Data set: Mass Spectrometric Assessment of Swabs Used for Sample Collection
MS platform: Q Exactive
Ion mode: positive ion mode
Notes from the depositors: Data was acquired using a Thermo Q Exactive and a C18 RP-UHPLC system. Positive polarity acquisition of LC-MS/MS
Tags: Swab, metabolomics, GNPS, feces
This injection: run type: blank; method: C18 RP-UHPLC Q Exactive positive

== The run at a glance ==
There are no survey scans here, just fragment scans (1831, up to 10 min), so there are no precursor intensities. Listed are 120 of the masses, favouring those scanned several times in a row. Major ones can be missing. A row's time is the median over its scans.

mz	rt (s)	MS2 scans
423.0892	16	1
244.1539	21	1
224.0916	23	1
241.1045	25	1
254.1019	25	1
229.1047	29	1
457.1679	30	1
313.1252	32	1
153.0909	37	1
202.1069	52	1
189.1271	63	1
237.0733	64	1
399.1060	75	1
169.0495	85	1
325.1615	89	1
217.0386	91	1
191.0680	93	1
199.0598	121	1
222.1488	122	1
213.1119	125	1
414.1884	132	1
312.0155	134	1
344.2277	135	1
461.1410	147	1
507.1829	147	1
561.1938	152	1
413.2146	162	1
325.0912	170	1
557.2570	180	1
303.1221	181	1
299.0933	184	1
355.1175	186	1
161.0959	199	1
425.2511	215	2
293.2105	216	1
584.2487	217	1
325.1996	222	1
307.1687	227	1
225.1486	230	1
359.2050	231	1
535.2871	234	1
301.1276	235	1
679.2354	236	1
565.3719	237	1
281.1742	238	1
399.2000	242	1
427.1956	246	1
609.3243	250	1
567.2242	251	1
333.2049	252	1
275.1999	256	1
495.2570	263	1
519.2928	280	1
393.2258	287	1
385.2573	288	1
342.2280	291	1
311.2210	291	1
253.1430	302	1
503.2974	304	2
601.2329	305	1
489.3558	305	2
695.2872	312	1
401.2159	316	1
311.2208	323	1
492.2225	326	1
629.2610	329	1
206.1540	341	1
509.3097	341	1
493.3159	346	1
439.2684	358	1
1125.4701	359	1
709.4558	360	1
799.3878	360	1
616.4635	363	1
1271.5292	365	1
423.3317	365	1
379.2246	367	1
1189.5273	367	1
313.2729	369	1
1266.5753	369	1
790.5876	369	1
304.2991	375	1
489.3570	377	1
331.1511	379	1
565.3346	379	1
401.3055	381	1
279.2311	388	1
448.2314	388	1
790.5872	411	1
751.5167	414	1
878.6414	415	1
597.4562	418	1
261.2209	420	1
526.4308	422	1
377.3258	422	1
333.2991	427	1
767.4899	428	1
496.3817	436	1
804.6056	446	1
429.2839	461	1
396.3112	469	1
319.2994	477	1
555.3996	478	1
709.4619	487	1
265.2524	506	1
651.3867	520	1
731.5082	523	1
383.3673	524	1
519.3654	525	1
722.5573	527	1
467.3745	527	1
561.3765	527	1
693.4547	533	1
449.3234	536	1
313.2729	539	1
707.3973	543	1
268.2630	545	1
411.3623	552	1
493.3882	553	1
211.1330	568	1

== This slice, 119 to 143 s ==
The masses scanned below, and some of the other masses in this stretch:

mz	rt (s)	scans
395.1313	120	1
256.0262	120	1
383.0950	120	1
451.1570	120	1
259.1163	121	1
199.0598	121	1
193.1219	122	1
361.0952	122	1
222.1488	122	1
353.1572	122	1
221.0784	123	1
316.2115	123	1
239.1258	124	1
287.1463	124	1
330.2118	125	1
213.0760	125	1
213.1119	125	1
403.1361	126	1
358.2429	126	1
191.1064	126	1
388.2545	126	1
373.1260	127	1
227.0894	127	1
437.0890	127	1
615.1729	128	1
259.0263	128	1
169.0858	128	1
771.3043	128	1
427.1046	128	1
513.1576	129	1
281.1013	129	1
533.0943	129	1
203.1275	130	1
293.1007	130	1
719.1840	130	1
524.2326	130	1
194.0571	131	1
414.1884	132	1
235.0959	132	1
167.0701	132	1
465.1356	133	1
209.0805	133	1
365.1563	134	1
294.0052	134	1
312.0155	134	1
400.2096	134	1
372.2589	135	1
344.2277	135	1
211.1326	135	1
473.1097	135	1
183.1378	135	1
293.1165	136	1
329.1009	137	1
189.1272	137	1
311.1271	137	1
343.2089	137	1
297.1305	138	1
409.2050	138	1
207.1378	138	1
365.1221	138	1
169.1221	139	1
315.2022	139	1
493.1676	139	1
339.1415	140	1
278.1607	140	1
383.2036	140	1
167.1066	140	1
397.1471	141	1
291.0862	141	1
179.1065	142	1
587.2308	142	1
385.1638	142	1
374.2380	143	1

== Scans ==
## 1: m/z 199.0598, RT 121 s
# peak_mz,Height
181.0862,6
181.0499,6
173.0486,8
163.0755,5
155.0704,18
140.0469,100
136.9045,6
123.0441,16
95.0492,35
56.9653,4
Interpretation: Level 3: C9H10O5 | [M+H]+ | Syringic acid or isomer | O(C)c1cc(C(=O)O)cc(OC)c1O. Compound class: Benzenoids / Benzene and substituted derivatives.
Fragment ions:
  m/z 95.0492 C6H7O+
  m/z 123.0441 C7H7O2+
  m/z 140.0469 C7H8O3+•
  m/z 155.0704 C8H11O3+
  m/z 181.0499 C9H9O4+

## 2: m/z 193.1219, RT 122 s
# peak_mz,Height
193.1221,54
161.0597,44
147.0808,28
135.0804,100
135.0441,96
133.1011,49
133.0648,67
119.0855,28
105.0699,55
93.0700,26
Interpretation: Ion formula C12H17O2+; adduct and structure open.
Possible structures for C12H18O3 [M+H-H2O]+ (probability):
  Jasmonic acid, CCC=CCC1C(=O)CCC1CC(=O)O: 0.11
  not listed: 0.89
Fragment ions:
  m/z 93.0700 C7H9+
  m/z 105.0699 C8H9+
  m/z 119.0855 C9H11+
  m/z 133.0648 C9H9O+
  m/z 135.0441 C8H7O2+
  m/z 135.0804 C9H11O+
  m/z 147.0808 C10H11O+
  m/z 193.1221 C12H17O2+ precursor

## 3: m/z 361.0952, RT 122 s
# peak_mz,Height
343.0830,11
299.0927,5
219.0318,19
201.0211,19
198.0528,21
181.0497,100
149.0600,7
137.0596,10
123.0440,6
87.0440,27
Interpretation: Possibly a dimer of the ion at 181.0497. Low-mass fragments fit 123.0440 C7H7O2+, 87.0440 C4H7O2+.

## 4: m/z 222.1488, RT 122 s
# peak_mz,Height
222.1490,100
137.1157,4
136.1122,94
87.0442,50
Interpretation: Ion formula C13H20NO2+; adduct and structure open.
Fragment ions:
  m/z 87.0442 C4H7O2+
  m/z 136.1122 C9H14N+
  m/z 222.1490 C13H20NO2+ precursor

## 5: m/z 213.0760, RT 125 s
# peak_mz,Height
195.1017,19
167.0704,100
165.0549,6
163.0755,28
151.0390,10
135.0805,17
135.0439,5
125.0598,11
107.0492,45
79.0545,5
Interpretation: Tentatively Danielone, COc1cc(C(=O)CO)cc(OC)c1O (C10H12O5, [M+H]+). Class: Organooxygen compounds.
Possible structures for C10H12O5 [M+H]+ (probability):
  Danielone, COc1cc(C(=O)CO)cc(OC)c1O: 0.60
  not listed: 0.40
Fragment ions:
  m/z 79.0545 C6H7+
  m/z 107.0492 C7H7O+
  m/z 125.0598 C7H9O2+
  m/z 135.0439 C8H7O2+
  m/z 135.0805 C9H11O+
  m/z 151.0390 C8H7O3+
  m/z 165.0549 C9H9O3+
  m/z 167.0704 C9H11O3+

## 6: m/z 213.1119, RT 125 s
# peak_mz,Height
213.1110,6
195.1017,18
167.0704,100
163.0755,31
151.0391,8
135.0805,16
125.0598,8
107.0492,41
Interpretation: Ion formula C11H17O4+; adduct and structure open. Class: Phenols.
Fragment ions:
  m/z 107.0492 C7H7O+
  m/z 125.0598 C7H9O2+
  m/z 135.0805 C9H11O+
  m/z 151.0391 C8H7O3+
  m/z 163.0755 C10H11O2+
  m/z 167.0704 C9H11O3+
  m/z 195.1017 C11H15O3+
  m/z 213.1110 C11H17O4+ precursor

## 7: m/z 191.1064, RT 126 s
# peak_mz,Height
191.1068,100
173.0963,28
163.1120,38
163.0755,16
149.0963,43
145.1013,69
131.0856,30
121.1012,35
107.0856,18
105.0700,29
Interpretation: Ion formula C12H15O2+; adduct and structure open.
Fragment ions:
  m/z 105.0700 C8H9+
  m/z 107.0856 C8H11+
  m/z 131.0856 C10H11+
  m/z 145.1013 C11H13+
  m/z 149.0963 C10H13O+
  m/z 163.0755 C10H11O2+
  m/z 163.1120 C11H15O+
  m/z 173.0963 C12H13O+
  m/z 191.1068 C12H15O2+ precursor

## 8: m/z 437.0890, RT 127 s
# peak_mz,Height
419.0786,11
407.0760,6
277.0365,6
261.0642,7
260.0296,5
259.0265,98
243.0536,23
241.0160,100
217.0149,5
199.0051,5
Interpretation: Ranked ion formulas (unconfirmed): C19H18N4NaO5S+ 0.12. Losses from the precursor: H2O to 419.0786.

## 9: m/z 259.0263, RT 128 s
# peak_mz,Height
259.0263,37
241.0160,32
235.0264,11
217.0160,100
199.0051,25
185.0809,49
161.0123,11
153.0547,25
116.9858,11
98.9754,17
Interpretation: Losses from the precursor: H2O to 241.0160, C2H2O to 217.0160, C2H4O2 to 199.0051. Low-mass fragments fit 153.0547 C8H9O3+.

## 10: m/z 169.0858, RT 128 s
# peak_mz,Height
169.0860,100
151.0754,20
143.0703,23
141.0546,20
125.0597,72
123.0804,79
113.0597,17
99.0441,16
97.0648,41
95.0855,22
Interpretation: Ion formula C9H13O3+; adduct and structure open.
Fragment ions:
  m/z 95.0855 C7H11+
  m/z 97.0648 C6H9O+
  m/z 99.0441 C5H7O2+
  m/z 113.0597 C6H9O2+
  m/z 125.0597 C7H9O2+
  m/z 141.0546 C7H9O3+
  m/z 143.0703 C7H11O3+
  m/z 151.0754 C9H11O2+
  m/z 169.0860 C9H13O3+ precursor

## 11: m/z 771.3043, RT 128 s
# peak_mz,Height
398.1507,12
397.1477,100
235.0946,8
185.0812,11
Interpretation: Ion formula C34H52NaO18+; adduct and structure open.
Fragment ions:
  m/z 185.0812 C9H13O4+
  m/z 235.0946 C11H16NaO4+

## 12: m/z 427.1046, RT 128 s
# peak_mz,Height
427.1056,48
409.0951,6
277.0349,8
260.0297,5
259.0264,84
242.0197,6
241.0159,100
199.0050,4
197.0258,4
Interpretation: Ranked ion formulas (unconfirmed): C17H26NaO7P2+ 0.18.

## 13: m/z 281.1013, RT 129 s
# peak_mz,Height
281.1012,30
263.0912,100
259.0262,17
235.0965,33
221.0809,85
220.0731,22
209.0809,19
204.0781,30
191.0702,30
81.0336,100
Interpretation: Ion formula C14H17O6+; adduct and structure open.
Fragment ions:
  m/z 81.0336 C5H5O+
  m/z 191.0702 C11H11O3+
  m/z 204.0781 C12H12O3+•
  m/z 209.0809 C11H13O4+
  m/z 220.0731 C12H12O4+•
  m/z 221.0809 C12H13O4+
  m/z 235.0965 C13H15O4+
  m/z 263.0912 C14H15O5+
  m/z 281.1012 C14H17O6+ precursor

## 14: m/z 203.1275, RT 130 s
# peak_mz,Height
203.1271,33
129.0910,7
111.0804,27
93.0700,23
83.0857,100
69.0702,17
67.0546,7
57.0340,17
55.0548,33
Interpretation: Ion formula C10H19O4+; adduct and structure open.
Possible structures (probability):
  O=C(CCCCCCO)OCC(O)CO as [M+H-H2O]+ (in silico): 0.11
  2,3-dihydroxypropyl hept-4-enoate, CCC=CCCC(=O)OCC(O)CO as [M+H]+: 0.04
  not listed: 0.85
Fragment ions:
  m/z 55.0548 C4H7+
  m/z 57.0340 C3H5O+
  m/z 67.0546 C5H7+
  m/z 69.0702 C5H9+
  m/z 83.0857 C6H11+
  m/z 93.0700 C7H9+
  m/z 111.0804 C7H11O+
  m/z 129.0910 C7H13O2+
  m/z 203.1271 C10H19O4+ precursor

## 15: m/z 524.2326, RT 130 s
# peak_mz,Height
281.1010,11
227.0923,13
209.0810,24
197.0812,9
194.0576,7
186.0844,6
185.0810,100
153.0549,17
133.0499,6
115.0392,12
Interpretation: Ion C22H38NO13+, likely [M+NH4]+ of C22H34O13; structure open.
Fragment ions:
  m/z 115.0392 C5H7O3+
  m/z 133.0499 C5H9O4+
  m/z 153.0549 C8H9O3+
  m/z 185.0810 C9H13O4+
  m/z 197.0812 C10H13O4+
  m/z 209.0810 C11H13O4+
  m/z 227.0923 C11H15O5+
  m/z 281.1010 C14H17O6+

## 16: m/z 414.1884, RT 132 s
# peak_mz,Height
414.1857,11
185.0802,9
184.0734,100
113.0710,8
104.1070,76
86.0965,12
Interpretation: Tentatively the lipid LPC 8:1;O2 (C16H32NO9P, [M+H]+).
Fragment ions:
  m/z 86.0965 C5H12N+
  m/z 104.1070 C5H14NO+
  m/z 184.0734 C5H15NO4P+
  m/z 185.0802 C9H13O4+
  m/z 414.1857 C16H33NO9P+ precursor

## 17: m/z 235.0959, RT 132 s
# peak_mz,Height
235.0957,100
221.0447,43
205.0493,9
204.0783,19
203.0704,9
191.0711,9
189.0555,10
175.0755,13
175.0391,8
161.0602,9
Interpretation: Ion formula C13H15O4+; adduct and structure open.
Possible structures for C13H16O5 [M+H-H2O]+ (probability):
  Methyl 3,4,5-trimethoxycinnamate, COC(=O)C=Cc1cc(OC)c(OC)c(OC)c1: 0.14
  not listed: 0.86
Fragment ions:
  m/z 161.0602 C10H9O2+
  m/z 175.0391 C10H7O3+
  m/z 175.0755 C11H11O2+
  m/z 189.0555 C11H9O3+
  m/z 191.0711 C11H11O3+
  m/z 203.0704 C12H11O3+
  m/z 204.0783 C12H12O3+•
  m/z 205.0493 C11H9O4+
  m/z 235.0957 C13H15O4+ precursor

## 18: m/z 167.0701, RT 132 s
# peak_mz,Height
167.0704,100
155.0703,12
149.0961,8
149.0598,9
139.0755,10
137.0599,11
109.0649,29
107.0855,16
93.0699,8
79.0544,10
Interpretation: Ion formula C9H11O3+; adduct and structure open.
Fragment ions:
  m/z 79.0544 C6H7+
  m/z 93.0699 C7H9+
  m/z 109.0649 C7H9O+
  m/z 137.0599 C8H9O2+
  m/z 139.0755 C8H11O2+
  m/z 149.0598 C9H9O2+
  m/z 167.0704 C9H11O3+ precursor

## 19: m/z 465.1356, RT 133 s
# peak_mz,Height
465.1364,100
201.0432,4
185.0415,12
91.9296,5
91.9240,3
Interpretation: Ion formula probably C20H26NaO11+.

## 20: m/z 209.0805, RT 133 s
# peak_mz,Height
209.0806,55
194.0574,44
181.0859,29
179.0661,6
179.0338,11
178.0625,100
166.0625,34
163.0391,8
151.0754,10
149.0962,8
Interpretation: Ion formula C11H13O4+; adduct and structure open.
Fragment ions:
  m/z 151.0754 C9H11O2+
  m/z 163.0391 C9H7O3+
  m/z 166.0625 C9H10O3+•
  m/z 178.0625 C10H10O3+•
  m/z 179.0338 C9H7O4+
  m/z 181.0859 C10H13O3+
  m/z 194.0574 C10H10O4+•
  m/z 209.0806 C11H13O4+ precursor

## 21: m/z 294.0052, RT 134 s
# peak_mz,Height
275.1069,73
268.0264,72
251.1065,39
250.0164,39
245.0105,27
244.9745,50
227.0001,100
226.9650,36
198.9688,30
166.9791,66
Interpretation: Reads as iron adduct ion (FeC12H11N2O2Na+).

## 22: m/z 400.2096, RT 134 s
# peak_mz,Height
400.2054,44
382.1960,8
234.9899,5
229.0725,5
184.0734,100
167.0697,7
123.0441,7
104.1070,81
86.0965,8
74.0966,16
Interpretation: Tentatively the lipid LPC 8:0;O (C16H34NO8P, [M+H]+).
Fragment ions:
  m/z 74.0966 C4H12N+
  m/z 86.0965 C5H12N+
  m/z 104.1070 C5H14NO+
  m/z 123.0441 C7H7O2+
  m/z 167.0697 C9H11O3+
  m/z 184.0734 C5H15NO4P+
  m/z 400.2054 C16H35NO8P+ precursor

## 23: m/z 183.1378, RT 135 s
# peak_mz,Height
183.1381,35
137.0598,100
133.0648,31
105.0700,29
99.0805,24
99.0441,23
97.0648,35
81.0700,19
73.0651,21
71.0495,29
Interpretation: Ion C11H19O2+, likely [M+H]+ of C11H18O2; structure open.
Fragment ions:
  m/z 71.0495 C4H7O+
  m/z 73.0651 C4H9O+
  m/z 81.0700 C6H9+
  m/z 97.0648 C6H9O+
  m/z 99.0441 C5H7O2+
  m/z 99.0805 C6H11O+
  m/z 105.0700 C8H9+
  m/z 183.1381 C11H19O2+ precursor

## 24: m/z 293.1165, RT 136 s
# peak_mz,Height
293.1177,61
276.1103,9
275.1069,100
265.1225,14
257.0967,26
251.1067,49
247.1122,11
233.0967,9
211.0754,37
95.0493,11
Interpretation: Ion formula C19H17O3+; adduct and structure open.
Possible structures for C19H16O3 [M+H]+ (probability):
  O=C1C=CC=Cc2ccc(O)c(c2)-c2cc(ccc2O)CC1 (in silico): 0.13
  O=C1C=CC=CCc2ccc(O)c(c2)-c2cc(ccc2O)C1 (in silico): 0.04
  not listed: 0.83
Fragment ions:
  m/z 95.0493 C6H7O+
  m/z 211.0754 C14H11O2+
  m/z 233.0967 C17H13O+
  m/z 247.1122 C18H15O+
  m/z 251.1067 C17H15O2+
  m/z 257.0967 C19H13O+
  m/z 265.1225 C18H17O2+
  m/z 275.1069 C19H15O2+
  m/z 293.1177 C19H17O3+ precursor

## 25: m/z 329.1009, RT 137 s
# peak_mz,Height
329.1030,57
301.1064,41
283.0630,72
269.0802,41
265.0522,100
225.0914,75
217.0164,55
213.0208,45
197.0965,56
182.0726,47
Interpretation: Ion C18H17O6+, likely [M+H]+ of C18H16O6; structure open.
Fragment ions:
  m/z 182.0726 C13H10O+•
  m/z 197.0965 C14H13O+
  m/z 225.0914 C15H13O2+
  m/z 269.0802 C16H13O4+
  m/z 301.1064 C17H17O5+
  m/z 329.1030 C18H17O6+ precursor

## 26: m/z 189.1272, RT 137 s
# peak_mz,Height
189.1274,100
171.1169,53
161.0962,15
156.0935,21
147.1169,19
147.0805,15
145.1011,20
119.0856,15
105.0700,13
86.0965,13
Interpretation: Losses from the precursor: H2O to 171.1169, C2H4 to 161.0962, C2H2O to 147.1169, C3H6 to 147.0805. Low-mass fragments fit 171.1169 C13H15+, 147.1169 C11H15+, 145.1011 C11H13+, 119.0856 C9H11+, 105.0700 C8H9+.

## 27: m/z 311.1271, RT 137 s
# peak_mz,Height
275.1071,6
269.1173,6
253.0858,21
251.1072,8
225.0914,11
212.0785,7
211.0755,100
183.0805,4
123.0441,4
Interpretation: Ion C19H19O4+, likely [M+H]+ of C19H18O4; structure open.
Possible structures for C19H18O4 [M+H]+ (probability):
  O=C1CCc2ccc(O)c(c2)-c2cc(ccc2O)CCC(=O)C1 (in silico): 0.11
  O=C1C=CC(O)Cc2ccc(O)c(c2)-c2cc(ccc2O)CC1: 0.06
  not listed: 0.83
Fragment ions:
  m/z 123.0441 C7H7O2+
  m/z 183.0805 C13H11O+
  m/z 211.0755 C14H11O2+
  m/z 225.0914 C15H13O2+
  m/z 251.1072 C17H15O2+
  m/z 253.0858 C16H13O3+
  m/z 269.1173 C17H17O3+
  m/z 275.1071 C19H15O2+

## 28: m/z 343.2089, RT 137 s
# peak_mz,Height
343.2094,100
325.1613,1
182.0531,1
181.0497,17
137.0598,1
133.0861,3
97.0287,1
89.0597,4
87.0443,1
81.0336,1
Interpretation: Ion formula probably C16H32NaO6+. The call may need more than this one scan.

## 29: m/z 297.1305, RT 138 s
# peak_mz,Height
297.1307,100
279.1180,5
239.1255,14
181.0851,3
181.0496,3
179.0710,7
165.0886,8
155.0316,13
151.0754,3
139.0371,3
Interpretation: Ion formula C13H22NaO6+; adduct and structure open. Another ion of the same compound would help confirm this.
Fragment ions:
  m/z 139.0371 C5H8NaO3+
  m/z 151.0754 C9H11O2+
  m/z 155.0316 C5H8NaO4+
  m/z 165.0886 C8H14NaO2+
  m/z 179.0710 C10H11O3+
  m/z 181.0851 C10H13O3+
  m/z 239.1255 C11H20NaO4+
  m/z 297.1307 C13H22NaO6+ precursor

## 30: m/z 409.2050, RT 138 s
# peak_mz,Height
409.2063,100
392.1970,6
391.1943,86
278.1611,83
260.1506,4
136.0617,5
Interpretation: Ranked ion formulas (unconfirmed): C17H30N4NaO6+ 0.15; C14H29N6O8+ 0.11. Losses from the precursor: H2O to 391.1943. Low-mass fragments fit 136.0617 C5H6N5+.

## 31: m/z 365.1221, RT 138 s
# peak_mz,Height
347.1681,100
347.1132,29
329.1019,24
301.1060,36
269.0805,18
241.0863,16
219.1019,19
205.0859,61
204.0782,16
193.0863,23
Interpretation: Ion formula probably C18H21O8+.
Fragment ions:
  m/z 193.0863 C11H13O3+
  m/z 204.0782 C12H12O3+•
  m/z 205.0859 C12H13O3+
  m/z 219.1019 C13H15O3+
  m/z 241.0863 C15H13O3+
  m/z 269.0805 C16H13O4+
  m/z 301.1060 C17H17O5+
  m/z 329.1019 C18H17O6+
  m/z 347.1132 C18H19O7+

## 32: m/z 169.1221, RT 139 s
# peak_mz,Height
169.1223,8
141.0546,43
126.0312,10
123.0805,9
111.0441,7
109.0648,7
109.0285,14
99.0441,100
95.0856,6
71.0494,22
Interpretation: Ion C10H17O2+, likely [M+H]+ of C10H16O2; structure open.
Fragment ions:
  m/z 71.0494 C4H7O+
  m/z 95.0856 C7H11+
  m/z 99.0441 C5H7O2+
  m/z 109.0648 C7H9O+
  m/z 111.0441 C6H7O2+
  m/z 169.1223 C10H17O2+ precursor

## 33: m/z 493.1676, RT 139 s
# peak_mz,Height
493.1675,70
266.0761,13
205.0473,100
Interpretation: Ion C22H30NaO11+, likely [M+Na]+ of C22H30O11; structure open.
Possible structures for C22H30O11 [M+Na]+ (probability):
  COc1cc(C(O)C(CO)Oc2c(OC)cc(C(O)C(O)CO)cc2OC)cc(OC)c1O (in silico): 0.18
  not listed: 0.82
Fragment ions:
  m/z 205.0473 C9H10NaO4+
  m/z 266.0761 C11H15NaO6+•
  m/z 493.1675 C22H30NaO11+ precursor

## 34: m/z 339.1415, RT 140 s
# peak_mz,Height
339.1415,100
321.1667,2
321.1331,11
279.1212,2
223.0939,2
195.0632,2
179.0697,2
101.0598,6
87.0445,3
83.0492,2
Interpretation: Losses from the precursor: C2H4O2 to 279.1212. Low-mass fragments fit 101.0598 C5H9O2+, 87.0445 C4H7O2+, 83.0492 C5H7O+.

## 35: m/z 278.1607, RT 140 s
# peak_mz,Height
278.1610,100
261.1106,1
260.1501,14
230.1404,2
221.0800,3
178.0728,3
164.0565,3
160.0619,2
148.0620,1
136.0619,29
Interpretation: Ion formula probably C13H20N5O2+.
Possible structures for C13H19N5O2 [M+H]+ (probability):
  CCCC=CC(O)C(CO)n1cnc2c(N)ncnc21 (in silico): 0.11
  not listed: 0.89
Fragment ions:
  m/z 136.0619 C5H6N5+
  m/z 148.0620 C6H6N5+
  m/z 160.0619 C7H6N5+
  m/z 164.0565 C6H6N5O+
  m/z 178.0728 C7H8N5O+
  m/z 230.1404 C12H16N5+
  m/z 260.1501 C13H18N5O+
  m/z 278.1610 C13H20N5O2+ precursor

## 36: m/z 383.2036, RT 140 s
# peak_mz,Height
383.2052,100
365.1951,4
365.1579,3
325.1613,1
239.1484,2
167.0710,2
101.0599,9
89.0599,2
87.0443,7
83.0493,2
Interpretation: Ion formula probably C18H32NaO7+. A better scan would help confirm this.
Fragment ions:
  m/z 83.0493 C5H7O+
  m/z 87.0443 C4H7O2+
  m/z 89.0599 C4H9O2+
  m/z 101.0599 C5H9O2+
  m/z 167.0710 C9H11O3+
  m/z 239.1484 C10H23O6+
  m/z 325.1613 C15H26NaO6+
  m/z 365.1951 C18H30NaO6+
  m/z 383.2052 C18H32NaO7+ precursor

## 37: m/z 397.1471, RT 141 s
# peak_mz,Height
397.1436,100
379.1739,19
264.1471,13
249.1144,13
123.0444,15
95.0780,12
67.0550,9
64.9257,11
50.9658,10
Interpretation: Ion formula probably C17H26NaO9+. Another ion of the same compound would help confirm this.

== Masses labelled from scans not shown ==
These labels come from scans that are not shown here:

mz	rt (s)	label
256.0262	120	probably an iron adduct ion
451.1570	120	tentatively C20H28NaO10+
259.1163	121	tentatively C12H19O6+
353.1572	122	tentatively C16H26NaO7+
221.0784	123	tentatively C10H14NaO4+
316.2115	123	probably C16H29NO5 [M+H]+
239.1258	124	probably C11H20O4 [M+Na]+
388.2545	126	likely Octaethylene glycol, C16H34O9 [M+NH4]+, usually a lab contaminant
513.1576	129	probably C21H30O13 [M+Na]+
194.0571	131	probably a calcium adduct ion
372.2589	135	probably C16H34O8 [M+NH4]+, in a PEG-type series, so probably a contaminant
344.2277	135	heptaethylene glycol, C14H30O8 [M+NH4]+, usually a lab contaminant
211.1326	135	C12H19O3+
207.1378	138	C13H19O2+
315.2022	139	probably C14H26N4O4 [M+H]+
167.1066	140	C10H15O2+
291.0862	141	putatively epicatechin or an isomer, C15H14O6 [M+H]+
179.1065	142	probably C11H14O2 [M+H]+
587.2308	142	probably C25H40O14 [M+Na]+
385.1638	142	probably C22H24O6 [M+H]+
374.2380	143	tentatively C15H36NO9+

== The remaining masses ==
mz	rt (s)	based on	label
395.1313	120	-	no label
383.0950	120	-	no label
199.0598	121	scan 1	tentatively Syringic acid or an isomer, C9H10O5 [M+H]+
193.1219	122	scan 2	C12H17O2+
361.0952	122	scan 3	no label
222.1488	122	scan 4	C13H20NO2+
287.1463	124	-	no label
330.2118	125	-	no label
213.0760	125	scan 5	tentatively Danielone, C10H12O5 [M+H]+
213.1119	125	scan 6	C11H17O4+
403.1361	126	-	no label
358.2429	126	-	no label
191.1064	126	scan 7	C12H15O2+
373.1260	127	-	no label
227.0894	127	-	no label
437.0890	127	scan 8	no label
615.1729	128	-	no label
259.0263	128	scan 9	no label
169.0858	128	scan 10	C9H13O3+
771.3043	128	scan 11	C34H52NaO18+
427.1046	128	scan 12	no label
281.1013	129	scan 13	C14H17O6+
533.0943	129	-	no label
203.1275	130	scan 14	C10H19O4+
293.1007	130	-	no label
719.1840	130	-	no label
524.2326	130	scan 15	probably C22H34O13 [M+NH4]+
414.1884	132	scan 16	tentatively LPC 8:1;O2, C16H32NO9P [M+H]+
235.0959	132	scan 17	C13H15O4+
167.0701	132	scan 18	C9H11O3+
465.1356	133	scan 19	tentatively C20H26NaO11+
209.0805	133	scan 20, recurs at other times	C11H13O4+ (perhaps background, or a peak's tail)
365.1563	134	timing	probably [M+K]+ of the molecule that gives 344.2277 (heptaethylene glycol), usually a lab contaminant
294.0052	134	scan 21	probably an iron adduct ion
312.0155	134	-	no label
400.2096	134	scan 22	tentatively LPC 8:0;O, C16H34NO8P [M+H]+
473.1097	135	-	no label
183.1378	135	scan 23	probably C11H18O2 [M+H]+
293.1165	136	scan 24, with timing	probably [M+H-H2O]+ of the molecule that gives 311.1271 (C19H18O4)
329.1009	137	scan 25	probably C18H16O6 [M+H]+
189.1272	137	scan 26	no label
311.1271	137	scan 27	probably C19H18O4 [M+H]+
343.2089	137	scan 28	tentatively C16H32NaO6+
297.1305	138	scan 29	probably C13H22NaO6+
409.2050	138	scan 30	no label
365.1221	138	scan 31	tentatively C18H21O8+
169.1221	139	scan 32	probably C10H16O2 [M+H]+
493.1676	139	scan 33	probably C22H30O11 [M+Na]+
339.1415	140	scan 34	no label
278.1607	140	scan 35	tentatively C13H20N5O2+
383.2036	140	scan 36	tentatively C18H32NaO7+
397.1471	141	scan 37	tentatively C17H26NaO9+

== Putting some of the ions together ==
- At 135 s, 2 masses probably come from one molecule, heptaethylene glycol (C14H30O8), usually a lab contaminant: 344.2277 [M+NH4]+ and 365.1563 [M+K]+.
- At 137 s, 2 masses probably come from one molecule, C19H18O4: 311.1271 [M+H]+ and 293.1165 [M+H-H2O]+.